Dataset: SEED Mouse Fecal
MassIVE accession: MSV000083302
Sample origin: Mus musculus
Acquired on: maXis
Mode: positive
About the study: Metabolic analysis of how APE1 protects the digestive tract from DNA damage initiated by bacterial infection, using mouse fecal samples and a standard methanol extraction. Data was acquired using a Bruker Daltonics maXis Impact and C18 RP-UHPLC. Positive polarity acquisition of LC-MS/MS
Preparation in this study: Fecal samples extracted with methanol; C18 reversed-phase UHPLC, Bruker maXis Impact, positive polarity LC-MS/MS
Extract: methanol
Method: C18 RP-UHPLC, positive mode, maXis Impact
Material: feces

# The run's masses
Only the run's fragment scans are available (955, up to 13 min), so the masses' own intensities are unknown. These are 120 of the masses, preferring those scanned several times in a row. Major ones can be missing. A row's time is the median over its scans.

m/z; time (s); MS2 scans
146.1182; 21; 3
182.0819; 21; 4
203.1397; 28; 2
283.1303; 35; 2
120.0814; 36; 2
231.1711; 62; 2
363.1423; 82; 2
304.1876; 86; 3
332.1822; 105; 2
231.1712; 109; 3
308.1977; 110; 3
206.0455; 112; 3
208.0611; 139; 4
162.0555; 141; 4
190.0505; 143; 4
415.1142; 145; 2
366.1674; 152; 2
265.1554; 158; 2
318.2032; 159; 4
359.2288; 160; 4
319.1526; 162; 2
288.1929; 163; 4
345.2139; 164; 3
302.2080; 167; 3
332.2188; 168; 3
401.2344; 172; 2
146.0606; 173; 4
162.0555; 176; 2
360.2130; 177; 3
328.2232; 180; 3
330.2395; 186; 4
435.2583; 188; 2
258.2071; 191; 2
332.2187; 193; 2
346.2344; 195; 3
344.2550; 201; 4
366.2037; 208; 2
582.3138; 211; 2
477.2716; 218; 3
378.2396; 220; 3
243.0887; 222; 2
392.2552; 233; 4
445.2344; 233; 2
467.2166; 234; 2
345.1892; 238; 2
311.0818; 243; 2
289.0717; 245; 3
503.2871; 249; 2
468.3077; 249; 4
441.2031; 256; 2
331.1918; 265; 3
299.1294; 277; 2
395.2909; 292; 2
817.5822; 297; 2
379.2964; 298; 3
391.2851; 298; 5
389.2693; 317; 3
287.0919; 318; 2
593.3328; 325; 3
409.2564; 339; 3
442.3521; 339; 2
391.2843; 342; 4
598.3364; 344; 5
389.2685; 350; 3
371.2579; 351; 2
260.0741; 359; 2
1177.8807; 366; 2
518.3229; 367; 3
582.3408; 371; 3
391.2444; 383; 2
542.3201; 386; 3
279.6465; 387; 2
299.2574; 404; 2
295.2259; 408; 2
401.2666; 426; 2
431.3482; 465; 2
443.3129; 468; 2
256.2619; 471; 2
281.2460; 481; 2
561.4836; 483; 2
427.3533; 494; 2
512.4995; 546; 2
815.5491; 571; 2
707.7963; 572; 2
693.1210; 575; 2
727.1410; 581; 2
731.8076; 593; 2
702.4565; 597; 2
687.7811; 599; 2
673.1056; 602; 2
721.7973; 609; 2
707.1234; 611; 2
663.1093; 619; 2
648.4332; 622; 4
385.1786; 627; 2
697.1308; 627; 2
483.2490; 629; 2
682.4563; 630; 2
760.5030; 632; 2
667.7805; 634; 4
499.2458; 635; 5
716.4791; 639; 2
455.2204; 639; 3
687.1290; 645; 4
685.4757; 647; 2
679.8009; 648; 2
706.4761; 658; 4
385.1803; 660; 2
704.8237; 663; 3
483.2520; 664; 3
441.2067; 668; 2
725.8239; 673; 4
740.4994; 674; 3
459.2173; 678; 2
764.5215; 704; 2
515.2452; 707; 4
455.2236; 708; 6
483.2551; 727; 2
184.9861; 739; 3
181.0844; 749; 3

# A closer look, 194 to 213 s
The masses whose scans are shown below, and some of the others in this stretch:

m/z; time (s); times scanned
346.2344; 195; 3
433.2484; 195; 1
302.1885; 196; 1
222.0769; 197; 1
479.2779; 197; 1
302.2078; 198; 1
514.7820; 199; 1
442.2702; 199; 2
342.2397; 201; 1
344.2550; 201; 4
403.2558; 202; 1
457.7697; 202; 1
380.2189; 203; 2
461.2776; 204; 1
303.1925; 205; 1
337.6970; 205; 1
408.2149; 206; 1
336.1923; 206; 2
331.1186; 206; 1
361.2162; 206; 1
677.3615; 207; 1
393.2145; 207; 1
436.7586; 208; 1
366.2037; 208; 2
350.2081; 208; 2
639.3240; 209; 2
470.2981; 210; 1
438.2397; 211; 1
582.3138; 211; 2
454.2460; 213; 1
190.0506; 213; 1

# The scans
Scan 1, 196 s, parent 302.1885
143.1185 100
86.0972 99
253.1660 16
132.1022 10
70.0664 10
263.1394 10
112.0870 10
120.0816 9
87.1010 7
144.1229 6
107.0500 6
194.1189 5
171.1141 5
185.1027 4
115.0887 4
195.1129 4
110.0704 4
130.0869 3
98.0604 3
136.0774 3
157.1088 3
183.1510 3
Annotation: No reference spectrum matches. No confident formula. By mass alone: 120.0816 C8H10N+, 86.0972 C5H12N+, 70.0664 C4H8N+.

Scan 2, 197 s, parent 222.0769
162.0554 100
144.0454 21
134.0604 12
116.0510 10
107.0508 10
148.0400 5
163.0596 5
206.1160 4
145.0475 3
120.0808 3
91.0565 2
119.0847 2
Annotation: Ion C11H12NO4+, likely [M+H]+ of C11H11NO4; structure open. This scan alone may not settle the call.
Candidates for C11H11NO4 [M+H]+, with the chance of each:
  10% Methyl 5-hydroxyoxindole-3-acetate, COC(=O)CC1C(=O)Nc2ccc(O)cc21
  4% 3,5-dihydroxy-3-(2-oxopropyl)-1H-indol-2-one, CC(=O)CC1(O)C(=O)Nc2ccc(O)cc21
  86% other
Peaks:
  107.0508 C7H7O+
  116.0510 C8H6N+
  134.0604 C8H8NO+ loss of C3H4O3
  144.0454 C9H6NO+ loss of C2H6O3
  148.0400 C8H6NO2+ loss of C3H6O2
  162.0554 C9H8NO2+ loss of C2H4O2

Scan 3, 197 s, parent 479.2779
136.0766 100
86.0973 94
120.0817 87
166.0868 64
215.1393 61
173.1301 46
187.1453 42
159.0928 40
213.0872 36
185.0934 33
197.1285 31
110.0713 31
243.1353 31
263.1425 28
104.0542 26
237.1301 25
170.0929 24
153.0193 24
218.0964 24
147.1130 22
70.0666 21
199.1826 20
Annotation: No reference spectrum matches. No confident formula. By mass alone: 120.0817 C8H10N+, 86.0973 C5H12N+, 70.0666 C4H8N+.

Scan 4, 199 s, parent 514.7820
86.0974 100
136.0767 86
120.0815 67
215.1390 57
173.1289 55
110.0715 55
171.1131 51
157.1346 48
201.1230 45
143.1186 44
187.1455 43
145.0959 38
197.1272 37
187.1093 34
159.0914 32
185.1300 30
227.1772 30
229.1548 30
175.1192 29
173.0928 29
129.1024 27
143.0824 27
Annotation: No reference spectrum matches. No confident formula. By mass alone: 145.0959 C6H13N2O2+, 86.0974 C5H12N+.

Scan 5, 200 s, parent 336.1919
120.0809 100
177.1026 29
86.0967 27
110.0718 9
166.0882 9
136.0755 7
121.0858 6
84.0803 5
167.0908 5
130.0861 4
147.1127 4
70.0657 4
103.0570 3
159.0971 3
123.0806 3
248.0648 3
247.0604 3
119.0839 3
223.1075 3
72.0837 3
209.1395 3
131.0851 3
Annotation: Ion C17H26N3O4+, likely [M+H]+ of C17H25N3O4; structure open. This scan alone may not settle the call.
Candidates for C17H25N3O4 [M+H]+, with the chance of each:
  7% Gly-Leu-Phe, CC(C)CC(NC(=O)CN)C(=O)NC(Cc1ccccc1)C(=O)O
  5% Leu-Gly-Phe, CC(C)CC(N)C(=O)NCC(=O)NC(Cc1ccccc1)C(=O)O
  88% other
Peaks:
  84.0803 C5H10N+
  86.0967 C5H12N+
  110.0718 C5H8N3+
  120.0809 C8H10N+
  130.0861 C6H12NO2+
  136.0755 C8H10NO+
  166.0882 C9H12NO2+
  177.1026 C10H13N2O+

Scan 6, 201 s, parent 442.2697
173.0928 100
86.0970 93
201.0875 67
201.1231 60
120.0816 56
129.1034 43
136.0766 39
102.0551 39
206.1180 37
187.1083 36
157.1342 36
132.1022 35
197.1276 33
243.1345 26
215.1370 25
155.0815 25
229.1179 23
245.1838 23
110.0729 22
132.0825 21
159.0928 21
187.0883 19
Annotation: Ion C25H36N3O4+, likely [M+H]+ of C25H35N3O4; structure open. Likely class: Phenols. This scan alone may not settle the call.
Candidates for C25H35N3O4 [M+H]+, with the chance of each:
  13% NCCCCN(CCCNC(=O)CCc1ccc(O)cc1)C(=O)CCc1ccc(O)cc1 (in silico)
  5% O=C(CCc1ccc(O)cc1)NCCCCNCCCNC(=O)CCc1ccc(O)cc1 (in silico)
  82% other
Peaks:
  86.0970 C5H12N+
  102.0551 C4H8NO2+
  120.0816 C8H10N+
  129.1034 C6H13N2O+
  132.0825 C9H10N+
  132.1022 C6H14NO2+
  136.0766 C8H10NO+
  155.0815 C7H11N2O2+
  157.1342 C8H17N2O+
  159.0928 C10H11N2+
  173.0928 C7H13N2O3+
  187.0883 C11H11N2O+
  187.1083 C8H15N2O3+
  197.1276 C10H17N2O2+
  201.0875 C8H13N2O4+
  201.1231 C9H17N2O3+
  206.1180 C12H16NO2+
  229.1179 C10H17N2O4+
  243.1345 C11H19N2O4+

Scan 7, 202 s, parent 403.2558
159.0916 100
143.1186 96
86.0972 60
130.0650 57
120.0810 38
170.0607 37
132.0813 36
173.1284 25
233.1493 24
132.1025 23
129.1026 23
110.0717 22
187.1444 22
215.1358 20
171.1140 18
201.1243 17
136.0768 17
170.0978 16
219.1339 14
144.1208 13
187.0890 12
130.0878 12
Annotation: Ion C18H35N4O6+, likely [M+H]+ of C18H34N4O6; structure open. This scan alone may not settle the call.
Peaks:
  86.0972 C5H12N+
  110.0717 C5H8N3+
  120.0810 C8H10N+
  129.1026 C6H13N2O+
  130.0650 C9H8N+
  130.0878 C6H12NO2+
  132.0813 C9H10N+
  132.1025 C6H14NO2+
  136.0768 C8H10NO+
  143.1186 C7H15N2O+
  159.0916 C10H11N2+
  170.0607 C11H8NO+
  170.0978 C12H12N+
  171.1140 C8H15N2O2+
  173.1284 C8H17N2O2+
  187.0890 C11H11N2O+
  187.1444 C9H19N2O2+
  201.1243 C9H17N2O3+
  219.1339 C9H19N2O4+
  233.1493 C10H21N2O4+

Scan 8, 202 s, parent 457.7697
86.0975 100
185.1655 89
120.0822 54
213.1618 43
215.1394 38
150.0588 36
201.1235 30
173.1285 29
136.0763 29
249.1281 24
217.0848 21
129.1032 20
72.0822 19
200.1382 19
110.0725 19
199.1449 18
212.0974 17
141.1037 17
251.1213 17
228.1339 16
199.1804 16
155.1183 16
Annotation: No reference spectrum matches. No confident formula. By mass alone: 86.0975 C5H12N+, 72.0822 C4H10N+.

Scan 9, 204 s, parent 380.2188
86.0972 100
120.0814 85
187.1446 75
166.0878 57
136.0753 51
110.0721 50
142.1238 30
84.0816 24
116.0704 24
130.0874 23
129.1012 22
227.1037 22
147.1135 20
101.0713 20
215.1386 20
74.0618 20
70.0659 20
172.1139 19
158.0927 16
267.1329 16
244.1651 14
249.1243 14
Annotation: Tentatively Thr-Ile-Phe, CCC(C)C(NC(=O)C(N)C(C)O)C(=O)NC(Cc1ccccc1)C(=O)O or a related isomer (C19H29N3O5, [M+H]+). Likely class: Polypeptides.
Peaks:
  70.0659 C4H8N+
  74.0618 C3H8NO+
  84.0816 C5H10N+
  86.0972 C5H12N+
  101.0713 C4H9N2O+
  110.0721 C5H8N3+
  116.0704 C5H10NO2+
  120.0814 C8H10N+
  129.1012 C6H13N2O+
  130.0874 C6H12NO2+
  136.0753 C8H10NO+
  142.1238 C8H16NO+
  147.1135 C6H15N2O2+
  158.0927 C6H12N3O2+
  166.0878 C9H12NO2+
  172.1139 C12H14N+
  187.1446 C9H19N2O2+
  215.1386 C10H19N2O3+
  227.1037 C10H15N2O4+
  244.1651 C11H22N3O3+
  249.1243 C13H17N2O3+
  267.1329 C13H19N2O4+

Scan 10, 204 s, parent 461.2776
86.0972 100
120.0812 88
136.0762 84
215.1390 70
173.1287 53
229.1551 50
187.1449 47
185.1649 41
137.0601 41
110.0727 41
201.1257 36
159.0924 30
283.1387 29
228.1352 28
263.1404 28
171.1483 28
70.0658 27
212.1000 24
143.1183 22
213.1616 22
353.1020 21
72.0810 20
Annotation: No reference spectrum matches. No confident formula. By mass alone: 86.0972 C5H12N+, 72.0810 C4H10N+, 70.0658 C4H8N+.

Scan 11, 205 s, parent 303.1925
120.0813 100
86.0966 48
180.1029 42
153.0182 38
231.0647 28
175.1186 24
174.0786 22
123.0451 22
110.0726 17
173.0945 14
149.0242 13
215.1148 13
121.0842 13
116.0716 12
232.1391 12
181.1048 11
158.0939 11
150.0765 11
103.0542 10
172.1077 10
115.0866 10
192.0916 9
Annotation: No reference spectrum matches. Formula candidates: C14H27N2O5+, score 0.12. By mass alone: 116.0716 C5H10NO2+, 115.0866 C5H11N2O+, 86.0966 C5H12N+.

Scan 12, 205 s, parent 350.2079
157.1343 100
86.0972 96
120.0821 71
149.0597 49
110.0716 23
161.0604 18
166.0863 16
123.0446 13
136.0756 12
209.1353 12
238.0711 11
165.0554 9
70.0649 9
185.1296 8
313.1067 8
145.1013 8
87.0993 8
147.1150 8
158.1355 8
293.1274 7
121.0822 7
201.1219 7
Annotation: Ion C18H28N3O4+, likely [M+H]+ of C18H27N3O4; structure open.
Candidates for C18H27N3O4 [M+H]+, with the chance of each:
  20% Leu-Ala-Phe, CC(C)CC(N)C(=O)NC(C)C(=O)NC(Cc1ccccc1)C(=O)O
  15% Ala-Leu-Phe, CC(C)CC(NC(=O)C(C)N)C(=O)NC(Cc1ccccc1)C(=O)O
  11% Ile-Ala-Phe, CCC(C)C(N)C(=O)NC(C)C(=O)NC(Cc1ccccc1)C(=O)O
  6% Ala-Ile-Phe, CCC(C)C(NC(=O)C(C)N)C(=O)NC(Cc1ccccc1)C(=O)O
  48% other
Peaks:
  70.0649 C4H8N+
  86.0972 C5H12N+
  110.0716 C5H8N3+
  120.0821 C8H10N+
  123.0446 C7H7O2+
  136.0756 C8H10NO+
  145.1013 C11H13+
  147.1150 C6H15N2O2+
  149.0597 C9H9O2+
  157.1343 C8H17N2O+
  161.0604 C10H9O2+
  165.0554 C9H9O3+
  166.0863 C9H12NO2+
  185.1296 C9H17N2O2+
  201.1219 C9H17N2O3+
  209.1353 C16H17+

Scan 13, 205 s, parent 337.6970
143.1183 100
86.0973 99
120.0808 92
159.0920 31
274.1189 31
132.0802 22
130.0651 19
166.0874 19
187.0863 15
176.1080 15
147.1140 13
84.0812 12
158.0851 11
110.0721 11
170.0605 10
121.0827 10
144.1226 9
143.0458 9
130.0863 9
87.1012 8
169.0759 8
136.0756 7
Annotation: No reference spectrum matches. No confident formula. By mass alone: 86.0973 C5H12N+, 84.0812 C5H10N+.

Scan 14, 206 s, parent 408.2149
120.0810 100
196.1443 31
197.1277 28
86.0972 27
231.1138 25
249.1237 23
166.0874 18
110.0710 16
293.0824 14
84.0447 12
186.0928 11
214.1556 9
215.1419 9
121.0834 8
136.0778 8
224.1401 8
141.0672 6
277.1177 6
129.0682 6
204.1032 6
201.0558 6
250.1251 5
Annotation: Tentatively Glu-Leu-Phe, CC(C)CC(NC(=O)C(N)CCC(=O)O)C(=O)NC(Cc1ccccc1)C(=O)O or a related isomer (C20H29N3O6, [M+H]+). Likely class: Polypeptides.
Peaks:
  84.0447 C4H6NO+
  86.0972 C5H12N+
  110.0710 C5H8N3+
  120.0810 C8H10N+
  136.0778 C8H10NO+
  141.0672 C6H9N2O2+
  166.0874 C9H12NO2+
  186.0928 C12H12NO+
  196.1443 C10H18N3O+
  197.1277 C10H17N2O2+
  201.0558 C12H9O3+
  204.1032 C12H14NO2+
  214.1556 C10H20N3O2+
  224.1401 C11H18N3O2+
  231.1138 C13H15N2O2+
  249.1237 C13H17N2O3+
  277.1177 C14H17N2O4+

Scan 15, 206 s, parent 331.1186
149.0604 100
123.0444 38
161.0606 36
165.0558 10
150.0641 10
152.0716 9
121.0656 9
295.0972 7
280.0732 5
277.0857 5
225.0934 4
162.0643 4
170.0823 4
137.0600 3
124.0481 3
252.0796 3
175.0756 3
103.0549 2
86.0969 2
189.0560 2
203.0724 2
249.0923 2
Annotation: Tentative composition C18H19O6+. This scan alone may not settle the call.
Peaks:
  121.0656 C8H9O+
  123.0444 C7H7O2+
  149.0604 C9H9O2+
  161.0606 C10H9O2+
  165.0558 C9H9O3+
  225.0934 C15H13O2+
  277.0857 C18H13O3+ loss of 3 H2O
  295.0972 C18H15O4+ loss of 2 H2O

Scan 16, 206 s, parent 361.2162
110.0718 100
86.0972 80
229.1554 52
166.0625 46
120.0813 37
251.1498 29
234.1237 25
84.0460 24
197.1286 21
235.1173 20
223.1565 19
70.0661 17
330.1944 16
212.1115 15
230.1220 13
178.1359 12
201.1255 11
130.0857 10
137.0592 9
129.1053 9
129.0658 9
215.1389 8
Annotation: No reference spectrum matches. Formula candidates: C17H33N2O4S+, score 0.12. By mass alone: 86.0972 C5H12N+, 84.0460 C4H6NO+, 70.0661 C4H8N+.

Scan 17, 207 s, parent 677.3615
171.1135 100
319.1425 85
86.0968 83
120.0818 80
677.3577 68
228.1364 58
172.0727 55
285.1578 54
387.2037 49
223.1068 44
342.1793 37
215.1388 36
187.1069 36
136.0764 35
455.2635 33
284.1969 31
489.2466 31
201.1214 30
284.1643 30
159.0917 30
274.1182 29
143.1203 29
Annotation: Tentative composition C31H49N8O9+.
Peaks:
  86.0968 C5H12N+
  120.0818 C8H10N+
  136.0764 C8H10NO+
  159.0917 C10H11N2+
  171.1135 C8H15N2O2+
  172.0727 C6H10N3O3+
  677.3577 C31H49N8O9+ precursor

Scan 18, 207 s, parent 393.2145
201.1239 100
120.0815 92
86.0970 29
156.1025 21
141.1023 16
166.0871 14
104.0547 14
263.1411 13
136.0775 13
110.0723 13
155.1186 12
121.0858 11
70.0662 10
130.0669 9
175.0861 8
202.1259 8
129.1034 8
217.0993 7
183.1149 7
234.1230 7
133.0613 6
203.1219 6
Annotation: Ion C19H29N4O5+, likely [M+H]+ of C19H28N4O5; structure open. Likely class: Polypeptides.
Peaks:
  70.0662 C4H8N+
  86.0970 C5H12N+
  110.0723 C5H8N3+
  120.0815 C8H10N+
  129.1034 C6H13N2O+
  130.0669 C9H8N+
  133.0613 C4H9N2O3+
  136.0775 C8H10NO+
  141.1023 C7H13N2O+
  155.1186 C8H15N2O+
  156.1025 C8H14NO2+
  166.0871 C9H12NO2+
  175.0861 C10H11N2O+
  183.1149 C9H15N2O2+
  201.1239 C9H17N2O3+
  217.0993 C12H13N2O2+
  234.1230 C12H16N3O2+
  263.1411 C14H19N2O3+

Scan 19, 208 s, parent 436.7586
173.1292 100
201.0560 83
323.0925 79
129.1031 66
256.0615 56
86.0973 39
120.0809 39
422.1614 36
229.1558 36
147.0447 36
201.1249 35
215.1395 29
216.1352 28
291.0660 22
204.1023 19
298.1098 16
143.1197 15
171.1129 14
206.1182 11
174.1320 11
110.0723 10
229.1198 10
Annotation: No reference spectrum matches. No confident formula. By mass alone: 86.0973 C5H12N+.

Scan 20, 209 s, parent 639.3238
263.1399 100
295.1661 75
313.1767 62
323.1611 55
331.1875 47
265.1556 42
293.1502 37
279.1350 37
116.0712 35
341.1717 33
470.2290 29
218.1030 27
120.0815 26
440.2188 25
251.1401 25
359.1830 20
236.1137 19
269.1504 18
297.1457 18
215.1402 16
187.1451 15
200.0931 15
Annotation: Tentative composition C30H47N4O11+.
Candidates for C30H46N4O11 [M+H]+, with the chance of each:
  14% CC(C)CC(NC(=O)C(NCC(=O)C(O)C(O)C(O)CO)C(C)O)C(=O)NC(Cc1ccccc1)C(=O)N1CCCC1C(=O)O (in silico)
  86% other
Peaks:
  116.0712 C5H10NO2+
  120.0815 C8H10N+
  187.1451 C9H19N2O2+
  200.0931 C9H14NO4+
  215.1402 C10H19N2O3+
  218.1030 C9H16NO5+
  236.1137 C9H18NO6+
  251.1401 C13H19N2O3+
  263.1399 C14H19N2O3+
  265.1556 C14H21N2O3+
  269.1504 C13H21N2O4+
  279.1350 C14H19N2O4+
  293.1502 C15H21N2O4+
  295.1661 C15H23N2O4+
  297.1457 C14H21N2O5+
  313.1767 C15H25N2O5+
  323.1611 C16H23N2O5+
  331.1875 C15H27N2O6+

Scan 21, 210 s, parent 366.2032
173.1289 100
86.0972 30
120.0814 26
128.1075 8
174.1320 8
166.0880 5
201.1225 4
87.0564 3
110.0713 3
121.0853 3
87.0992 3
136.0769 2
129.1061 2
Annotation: Tentatively Ser-Leu-Phe, CC(C)CC(NC(=O)C(N)CO)C(=O)NC(Cc1ccccc1)C(=O)O or a related isomer (C18H27N3O5, [M+H]+). Likely class: Polypeptides.
Candidates for C18H27N3O5 [M+H]+, with the chance of each:
  26% Ser-Leu-Phe, CC(C)CC(NC(=O)C(N)CO)C(=O)NC(Cc1ccccc1)C(=O)O
  7% Ser-Ile-Phe, CCC(C)C(NC(=O)C(N)CO)C(=O)NC(Cc1ccccc1)C(=O)O
  67% other
Peaks:
  86.0972 C5H12N+
  120.0814 C8H10N+
  128.1075 C7H14NO+
  166.0880 C9H12NO2+
  173.1289 C8H17N2O2+
  201.1225 C9H17N2O3+

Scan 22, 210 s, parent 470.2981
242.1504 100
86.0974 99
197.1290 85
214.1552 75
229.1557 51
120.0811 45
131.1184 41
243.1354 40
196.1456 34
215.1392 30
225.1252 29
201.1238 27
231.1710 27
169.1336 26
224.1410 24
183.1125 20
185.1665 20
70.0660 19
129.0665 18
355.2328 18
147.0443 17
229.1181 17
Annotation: Ion C22H40N5O6+, likely [M+H]+ of C22H39N5O6; structure open.
Peaks:
  70.0660 C4H8N+
  86.0974 C5H12N+
  120.0811 C8H10N+
  129.0665 C5H9N2O2+
  131.1184 C6H15N2O+
  147.0443 C9H7O2+
  169.1336 C9H17N2O+
  183.1125 C9H15N2O2+
  185.1665 C10H21N2O+
  196.1456 C10H18N3O+
  197.1290 C10H17N2O2+
  201.1238 C9H17N2O3+
  214.1552 C10H20N3O2+
  215.1392 C10H19N2O3+
  224.1410 C11H18N3O2+
  225.1252 C11H17N2O3+
  229.1181 C10H17N2O4+
  229.1557 C11H21N2O3+
  231.1710 C11H23N2O3+
  242.1504 C11H20N3O3+
  243.1354 C11H19N2O4+
  355.2328 C17H31N4O4+

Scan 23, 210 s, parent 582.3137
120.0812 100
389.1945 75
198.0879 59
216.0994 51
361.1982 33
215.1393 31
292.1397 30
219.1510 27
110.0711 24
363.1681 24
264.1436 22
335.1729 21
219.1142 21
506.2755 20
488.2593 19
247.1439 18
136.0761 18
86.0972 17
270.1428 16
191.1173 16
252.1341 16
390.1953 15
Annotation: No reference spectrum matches. No confident formula. By mass alone: 86.0972 C5H12N+.

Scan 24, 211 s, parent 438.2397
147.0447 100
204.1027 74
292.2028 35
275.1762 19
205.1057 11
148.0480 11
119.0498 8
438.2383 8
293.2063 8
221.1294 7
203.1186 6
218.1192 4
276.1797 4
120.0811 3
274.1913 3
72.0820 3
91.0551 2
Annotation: C25H31N3O4, seen as [M+H]+. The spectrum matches Dicoumaroyl Spermidine, O=C(C=Cc1ccc(O)cc1)NCCCCNCCCNC(=O)C=Cc1ccc(O)cc1 (MSI level 2). Class: Benzene and substituted derivatives.
Peaks:
  72.0820 C4H10N+
  119.0498 C8H7O+ (piece *C=Cc1ccc(O)cc1)
  147.0447 C9H7O2+ coumaroyl acylium
  203.1186 C12H15N2O+
  204.1027 C12H14NO2+ (piece *CCCNC(=O)C=Cc1ccc(O)cc1)
  218.1192 C13H16NO2+ (piece *CCCCNC(=O)C=Cc1ccc(O)cc1)
  221.1294 C12H17N2O2+ (piece *NCCCNC(=O)C=Cc1ccc(O)cc1)
  274.1913 C16H24N3O+
  275.1762 C16H23N2O2+
  292.2028 C16H26N3O2+
  438.2383 C25H32N3O4+ precursor

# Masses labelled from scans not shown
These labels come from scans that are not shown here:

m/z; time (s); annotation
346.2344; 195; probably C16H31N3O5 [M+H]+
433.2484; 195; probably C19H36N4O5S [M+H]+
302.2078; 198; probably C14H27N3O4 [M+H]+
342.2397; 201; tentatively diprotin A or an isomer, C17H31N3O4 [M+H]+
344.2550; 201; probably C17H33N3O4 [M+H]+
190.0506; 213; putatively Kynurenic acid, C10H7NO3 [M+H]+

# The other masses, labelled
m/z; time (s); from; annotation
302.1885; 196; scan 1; unknown
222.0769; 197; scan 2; probably C11H11NO4 [M+H]+
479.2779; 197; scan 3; unknown
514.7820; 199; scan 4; unknown
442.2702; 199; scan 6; probably C25H35N3O4 [M+H]+
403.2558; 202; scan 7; probably C18H34N4O6 [M+H]+
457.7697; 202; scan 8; unknown
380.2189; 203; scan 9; tentatively Thr-Ile-Phe or an isomer, C19H29N3O5 [M+H]+
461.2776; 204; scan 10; unknown
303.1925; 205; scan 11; unknown
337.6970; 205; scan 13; unknown
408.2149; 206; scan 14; tentatively Glu-Leu-Phe or an isomer, C20H29N3O6 [M+H]+
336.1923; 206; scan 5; probably C17H25N3O4 [M+H]+
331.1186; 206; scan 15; tentatively C18H19O6+
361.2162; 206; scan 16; unknown
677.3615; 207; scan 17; tentatively C31H49N8O9+
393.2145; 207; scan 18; probably C19H28N4O5 [M+H]+
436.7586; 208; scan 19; unknown
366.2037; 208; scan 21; tentatively Ser-Leu-Phe or an isomer, C18H27N3O5 [M+H]+
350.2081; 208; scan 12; probably C18H27N3O4 [M+H]+
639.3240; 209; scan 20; tentatively C30H47N4O11+
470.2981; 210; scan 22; probably C22H39N5O6 [M+H]+
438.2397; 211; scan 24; putatively Dicoumaroyl Spermidine, C25H31N3O4 [M+H]+
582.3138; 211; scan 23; unknown
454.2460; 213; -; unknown